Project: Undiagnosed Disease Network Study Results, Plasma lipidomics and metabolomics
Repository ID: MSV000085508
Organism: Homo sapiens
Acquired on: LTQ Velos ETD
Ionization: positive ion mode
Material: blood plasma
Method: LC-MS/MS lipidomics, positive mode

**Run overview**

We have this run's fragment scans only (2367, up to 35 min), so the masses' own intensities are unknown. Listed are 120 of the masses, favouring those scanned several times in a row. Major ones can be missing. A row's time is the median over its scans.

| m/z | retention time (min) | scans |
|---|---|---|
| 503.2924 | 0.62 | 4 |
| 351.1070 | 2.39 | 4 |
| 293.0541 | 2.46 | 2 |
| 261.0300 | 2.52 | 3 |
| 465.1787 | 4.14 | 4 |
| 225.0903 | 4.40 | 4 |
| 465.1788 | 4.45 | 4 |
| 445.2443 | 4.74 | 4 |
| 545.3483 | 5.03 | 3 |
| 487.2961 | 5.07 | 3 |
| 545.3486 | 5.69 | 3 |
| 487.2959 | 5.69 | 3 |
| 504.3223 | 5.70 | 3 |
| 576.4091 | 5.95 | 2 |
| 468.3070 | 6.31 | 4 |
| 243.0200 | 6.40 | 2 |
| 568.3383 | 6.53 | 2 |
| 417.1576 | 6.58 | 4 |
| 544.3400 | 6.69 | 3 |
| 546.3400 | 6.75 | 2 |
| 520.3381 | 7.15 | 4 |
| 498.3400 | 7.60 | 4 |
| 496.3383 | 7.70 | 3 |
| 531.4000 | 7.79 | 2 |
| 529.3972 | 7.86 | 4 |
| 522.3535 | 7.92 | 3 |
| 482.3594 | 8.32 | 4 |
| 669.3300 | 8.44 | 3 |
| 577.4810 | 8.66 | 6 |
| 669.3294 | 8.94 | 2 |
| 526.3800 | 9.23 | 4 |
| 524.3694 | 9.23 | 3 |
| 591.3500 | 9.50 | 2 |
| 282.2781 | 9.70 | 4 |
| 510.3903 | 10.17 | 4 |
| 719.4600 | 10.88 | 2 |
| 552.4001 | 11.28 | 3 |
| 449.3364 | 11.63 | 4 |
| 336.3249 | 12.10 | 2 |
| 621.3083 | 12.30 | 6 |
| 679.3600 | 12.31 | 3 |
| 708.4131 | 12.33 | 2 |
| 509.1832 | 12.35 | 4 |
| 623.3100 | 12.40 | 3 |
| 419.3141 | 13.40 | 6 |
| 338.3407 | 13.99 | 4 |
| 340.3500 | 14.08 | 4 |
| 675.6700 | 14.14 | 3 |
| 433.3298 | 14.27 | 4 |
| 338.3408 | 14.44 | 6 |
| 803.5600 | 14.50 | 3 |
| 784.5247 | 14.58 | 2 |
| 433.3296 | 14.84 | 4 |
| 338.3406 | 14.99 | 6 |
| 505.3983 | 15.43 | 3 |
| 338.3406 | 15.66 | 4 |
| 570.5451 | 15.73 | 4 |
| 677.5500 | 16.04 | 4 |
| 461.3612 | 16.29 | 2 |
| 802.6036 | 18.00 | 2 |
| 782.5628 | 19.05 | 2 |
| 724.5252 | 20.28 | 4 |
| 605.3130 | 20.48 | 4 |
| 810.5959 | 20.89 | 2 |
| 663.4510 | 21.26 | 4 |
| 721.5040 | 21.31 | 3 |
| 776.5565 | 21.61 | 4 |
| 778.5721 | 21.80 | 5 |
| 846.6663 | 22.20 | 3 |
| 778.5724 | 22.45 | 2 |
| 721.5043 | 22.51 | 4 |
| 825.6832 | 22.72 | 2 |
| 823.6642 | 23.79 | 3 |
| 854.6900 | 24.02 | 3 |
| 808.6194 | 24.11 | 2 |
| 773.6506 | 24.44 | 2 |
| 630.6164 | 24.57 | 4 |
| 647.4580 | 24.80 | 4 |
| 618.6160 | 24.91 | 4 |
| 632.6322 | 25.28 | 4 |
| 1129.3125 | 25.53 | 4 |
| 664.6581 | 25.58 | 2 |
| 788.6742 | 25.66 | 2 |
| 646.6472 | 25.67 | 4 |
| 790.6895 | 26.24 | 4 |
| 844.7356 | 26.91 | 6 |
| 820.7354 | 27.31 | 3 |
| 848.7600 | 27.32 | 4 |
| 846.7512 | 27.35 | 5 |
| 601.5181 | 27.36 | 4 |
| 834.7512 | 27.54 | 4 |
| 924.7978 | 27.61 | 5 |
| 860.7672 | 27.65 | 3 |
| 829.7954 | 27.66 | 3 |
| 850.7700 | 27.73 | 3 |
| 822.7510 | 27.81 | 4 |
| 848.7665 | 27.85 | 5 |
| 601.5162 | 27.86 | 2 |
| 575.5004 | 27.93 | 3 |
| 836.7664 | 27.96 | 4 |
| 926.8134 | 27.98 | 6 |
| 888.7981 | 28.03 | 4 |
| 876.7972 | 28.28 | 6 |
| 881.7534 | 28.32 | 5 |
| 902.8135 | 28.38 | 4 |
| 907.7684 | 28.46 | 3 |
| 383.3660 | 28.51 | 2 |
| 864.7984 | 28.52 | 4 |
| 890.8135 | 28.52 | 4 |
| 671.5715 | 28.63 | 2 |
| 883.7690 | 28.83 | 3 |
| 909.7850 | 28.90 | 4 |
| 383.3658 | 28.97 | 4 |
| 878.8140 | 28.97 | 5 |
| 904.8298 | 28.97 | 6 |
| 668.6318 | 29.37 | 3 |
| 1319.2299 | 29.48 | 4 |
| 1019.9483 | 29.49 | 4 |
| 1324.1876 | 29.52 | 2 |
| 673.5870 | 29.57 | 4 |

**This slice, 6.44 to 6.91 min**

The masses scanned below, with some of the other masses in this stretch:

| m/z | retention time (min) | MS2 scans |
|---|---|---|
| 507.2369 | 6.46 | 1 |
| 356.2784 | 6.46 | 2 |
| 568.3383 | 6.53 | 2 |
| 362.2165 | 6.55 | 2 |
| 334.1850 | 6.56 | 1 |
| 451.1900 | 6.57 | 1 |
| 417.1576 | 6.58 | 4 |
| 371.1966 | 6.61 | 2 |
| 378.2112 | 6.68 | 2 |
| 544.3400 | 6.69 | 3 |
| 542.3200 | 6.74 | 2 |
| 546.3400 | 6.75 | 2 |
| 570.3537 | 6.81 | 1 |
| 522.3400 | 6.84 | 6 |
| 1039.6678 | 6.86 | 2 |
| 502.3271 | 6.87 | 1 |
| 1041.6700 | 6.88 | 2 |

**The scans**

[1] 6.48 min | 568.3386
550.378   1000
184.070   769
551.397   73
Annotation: Ion formula probably C30H51NO7P+. Some main peaks are unassigned, so the spectrum may be mixed.

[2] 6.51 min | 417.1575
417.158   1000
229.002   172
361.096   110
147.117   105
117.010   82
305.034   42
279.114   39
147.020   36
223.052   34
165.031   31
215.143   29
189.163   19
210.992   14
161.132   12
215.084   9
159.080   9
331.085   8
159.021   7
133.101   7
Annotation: Tentatively CC(C)(C)c1ccc(OP2OCC3(COP(O)OC3)CO2)c(C(C)(C)C)c1 or a related isomer (C19H30O6P2, [M+H]+). Confidence 0.51.
Ranked candidates for C19H30O6P2 [M+H]+:
- CC(C)(C)c1ccc(OP2OCC3(COP(O)OC3)CO2)c(C(C)(C)C)c1 (0.35)
- other (0.65)
Peaks:
- 133.101 C10H13+
- 147.020 C5H8O3P+
- 147.117 C11H15+
- 159.021 C6H8O3P+
- 159.080 C11H11O+
- 161.132 C12H17+
- 189.163 C14H21+
- 210.992 C5H9O5P2+
- 215.084 C10H16O3P+
- 215.143 C15H19O+
- 223.052 C11H12O3P+
- 229.002 C5H11O6P2+
- 279.114 C15H20O3P+
- 305.034 C11H15O6P2+
- 331.085 C14H21O5P2+ (C5H10O lost)
- 361.096 C15H23O6P2+ (C4H8 lost)
- 417.158 C19H31O6P2+ (precursor)

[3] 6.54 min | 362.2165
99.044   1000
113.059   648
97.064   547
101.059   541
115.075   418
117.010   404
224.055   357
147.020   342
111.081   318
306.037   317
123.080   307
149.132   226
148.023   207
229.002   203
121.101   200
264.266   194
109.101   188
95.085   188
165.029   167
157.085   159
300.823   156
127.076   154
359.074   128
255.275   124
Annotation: The ion is C17H32NO7+. This scan alone may not settle the call. Confidence 0.94.
Peaks:
- 95.085 C7H11+
- 97.064 C6H9O+
- 99.044 C5H7O2+
- 101.059 C5H9O2+
- 109.101 C8H13+
- 111.081 C7H11O+
- 113.059 C6H9O2+
- 115.075 C6H11O2+
- 121.101 C9H13+
- 123.080 C8H11O+
- 127.076 C7H11O2+
- 149.132 C11H17+
- 157.085 C8H13O3+

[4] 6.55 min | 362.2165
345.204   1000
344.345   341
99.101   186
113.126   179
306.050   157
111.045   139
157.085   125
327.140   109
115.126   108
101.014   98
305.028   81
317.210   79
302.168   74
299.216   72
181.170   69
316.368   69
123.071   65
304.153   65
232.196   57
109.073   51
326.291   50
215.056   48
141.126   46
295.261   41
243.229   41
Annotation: The ion is C17H32NO7+. This scan alone may not settle the call.

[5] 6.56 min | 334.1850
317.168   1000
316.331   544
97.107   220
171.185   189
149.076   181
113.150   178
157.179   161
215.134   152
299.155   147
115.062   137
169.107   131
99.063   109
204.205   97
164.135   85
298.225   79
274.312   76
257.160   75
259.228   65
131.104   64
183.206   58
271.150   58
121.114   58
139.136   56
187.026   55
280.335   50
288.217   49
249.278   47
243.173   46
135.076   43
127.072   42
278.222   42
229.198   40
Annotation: The ion is C15H28NO7+. This scan alone may not settle the call.

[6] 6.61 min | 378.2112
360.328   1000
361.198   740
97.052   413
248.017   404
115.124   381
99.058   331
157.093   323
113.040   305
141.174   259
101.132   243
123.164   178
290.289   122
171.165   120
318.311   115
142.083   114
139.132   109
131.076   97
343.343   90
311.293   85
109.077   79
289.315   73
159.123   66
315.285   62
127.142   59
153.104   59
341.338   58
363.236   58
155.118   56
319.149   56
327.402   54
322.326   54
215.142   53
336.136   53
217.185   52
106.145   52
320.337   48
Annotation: Low-mass fragments fit 159.123 C6H15N4O+, 155.118 C8H15N2O+, 101.132 C7H17+.

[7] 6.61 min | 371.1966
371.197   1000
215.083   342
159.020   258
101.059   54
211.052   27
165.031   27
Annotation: Reads as metal adduct ion. Confidence 0.51.

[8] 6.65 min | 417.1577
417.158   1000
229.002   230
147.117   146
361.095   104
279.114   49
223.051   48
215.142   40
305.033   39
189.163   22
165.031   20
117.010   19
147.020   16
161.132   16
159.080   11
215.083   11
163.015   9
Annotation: Tentatively CC(C)(C)c1ccc(OP2OCC3(COP(O)OC3)CO2)c(C(C)(C)C)c1 or a related isomer (C19H30O6P2, [M+H]+). Confidence 0.51.
Ranked candidates for C19H30O6P2 [M+H]+:
- CC(C)(C)c1ccc(OP2OCC3(COP(O)OC3)CO2)c(C(C)(C)C)c1 (0.35)
- other (0.65)
Peaks:
- 147.020 C5H8O3P+
- 147.117 C11H15+
- 159.080 C11H11O+
- 161.132 C12H17+
- 189.163 C14H21+
- 215.083 C10H16O3P+
- 215.142 C15H19O+
- 223.051 C11H12O3P+
- 229.002 C5H11O6P2+
- 279.114 C15H20O3P+
- 305.033 C11H15O6P2+
- 361.095 C15H23O6P2+ (C4H8 lost)
- 417.158 C19H31O6P2+ (precursor)

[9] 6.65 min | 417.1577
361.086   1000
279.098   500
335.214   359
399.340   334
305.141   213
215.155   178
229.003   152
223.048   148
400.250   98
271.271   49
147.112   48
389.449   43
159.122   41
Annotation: Ion formula probably C19H31O6P2+. This scan alone may not settle the call.

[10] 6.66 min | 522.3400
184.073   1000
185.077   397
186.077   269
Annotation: No confident match or formula.

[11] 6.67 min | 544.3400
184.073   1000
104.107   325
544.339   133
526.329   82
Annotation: Likely the lipid LPC 20:4 (C28H50NO7P, [M+H]+). Confidence 0.89.
Peaks:
- 104.107 C5H14NO+
- 184.073 C5H15NO4P+
- 526.329 C28H49NO6P+ (H2O lost)
- 544.339 C28H51NO7P+ (precursor)

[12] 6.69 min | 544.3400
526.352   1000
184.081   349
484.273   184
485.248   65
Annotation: Ion formula probably C28H51NO7P+. This scan alone may not settle the call. Some main peaks are unassigned, so the spectrum may be mixed.

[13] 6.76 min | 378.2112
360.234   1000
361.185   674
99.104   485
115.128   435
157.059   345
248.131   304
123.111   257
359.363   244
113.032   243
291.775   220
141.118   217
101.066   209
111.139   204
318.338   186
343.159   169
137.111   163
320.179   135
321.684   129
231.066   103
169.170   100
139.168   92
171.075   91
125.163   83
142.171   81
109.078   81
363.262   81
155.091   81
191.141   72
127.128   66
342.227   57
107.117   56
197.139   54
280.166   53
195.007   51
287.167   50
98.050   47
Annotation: Losses from the precursor: NH3 to 361.185. Low-mass fragments fit 169.170 C10H21N2+.

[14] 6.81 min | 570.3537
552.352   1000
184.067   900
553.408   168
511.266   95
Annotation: The ion is C30H53NO7P+. Some main peaks are unassigned, so the spectrum may be mixed.

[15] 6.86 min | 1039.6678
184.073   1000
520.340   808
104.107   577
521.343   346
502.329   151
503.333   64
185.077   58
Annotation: Ion formula probably C52H101N2O14P2+. Confidence 0.84. Likely class: Glycerophospholipids.
Peaks:
- 104.107 C5H14NO+
- 184.073 C5H15NO4P+

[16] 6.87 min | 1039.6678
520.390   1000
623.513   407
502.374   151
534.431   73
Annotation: Ion formula probably C52H101N2O14P2+. This scan alone may not settle the call. Some main peaks are unassigned, so the spectrum may be mixed.

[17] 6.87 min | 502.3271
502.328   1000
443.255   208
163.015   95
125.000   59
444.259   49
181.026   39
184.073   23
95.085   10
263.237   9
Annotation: Likely the lipid LPC O-18:4 (C26H48NO6P, [M+H]+). Confidence 0.87.
Peaks:
- 95.085 C7H11+
- 125.000 C2H6O4P+
- 163.015 C5H8O4P+
- 181.026 C5H10O5P+
- 184.073 C5H15NO4P+
- 263.237 C18H31O+
- 443.255 C23H40O6P+ (C3H9N lost)
- 502.328 C26H49NO6P+ (precursor)

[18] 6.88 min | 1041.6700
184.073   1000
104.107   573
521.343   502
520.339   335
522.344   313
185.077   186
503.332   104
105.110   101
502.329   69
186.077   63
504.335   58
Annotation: Ion formula probably C52H101N2O14P2+. The selected precursor is its M+2 isotope peak. Confidence 0.54.

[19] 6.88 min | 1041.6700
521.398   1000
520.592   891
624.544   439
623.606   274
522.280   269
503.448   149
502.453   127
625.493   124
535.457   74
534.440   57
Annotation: Ion formula probably C52H101N2O14P2+. The selected precursor is its M+2 isotope peak.

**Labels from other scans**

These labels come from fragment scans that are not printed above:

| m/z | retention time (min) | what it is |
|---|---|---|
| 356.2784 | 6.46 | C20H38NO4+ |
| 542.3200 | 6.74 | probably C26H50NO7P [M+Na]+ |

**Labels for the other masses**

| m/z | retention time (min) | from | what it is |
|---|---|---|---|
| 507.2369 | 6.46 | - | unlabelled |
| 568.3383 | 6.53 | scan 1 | tentatively C30H51NO7P+ (the spectrum may be mixed) |
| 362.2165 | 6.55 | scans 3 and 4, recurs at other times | probably C17H32NO7+ (perhaps background, or a peak's tail) |
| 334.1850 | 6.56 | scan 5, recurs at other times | probably C15H28NO7+ (perhaps background, or a peak's tail) |
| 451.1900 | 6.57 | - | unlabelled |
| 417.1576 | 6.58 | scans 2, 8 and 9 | tentatively CC(C)(C)c1ccc(OP2OCC3(COP(O)OC3)CO2)c(C(C)(C)C)c1 or an isomer, C19H30O6P2 [M+H]+, usually a lab contaminant |
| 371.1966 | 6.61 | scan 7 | probably a metal adduct ion |
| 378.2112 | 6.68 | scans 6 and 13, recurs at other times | unlabelled (perhaps background, or a peak's tail) |
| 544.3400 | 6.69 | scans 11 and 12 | likely LPC 20:4, C28H50NO7P [M+H]+ |
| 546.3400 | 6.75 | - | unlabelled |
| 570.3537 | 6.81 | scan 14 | probably C30H53NO7P+ (the spectrum may be mixed) |
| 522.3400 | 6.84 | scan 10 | unlabelled |
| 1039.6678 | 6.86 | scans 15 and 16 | tentatively C52H101N2O14P2+ |
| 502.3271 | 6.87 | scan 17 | likely LPC O-18:4, C26H48NO6P [M+H]+ |
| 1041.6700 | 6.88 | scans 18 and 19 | perhaps an isotope peak of C52H101N2O14P2+ |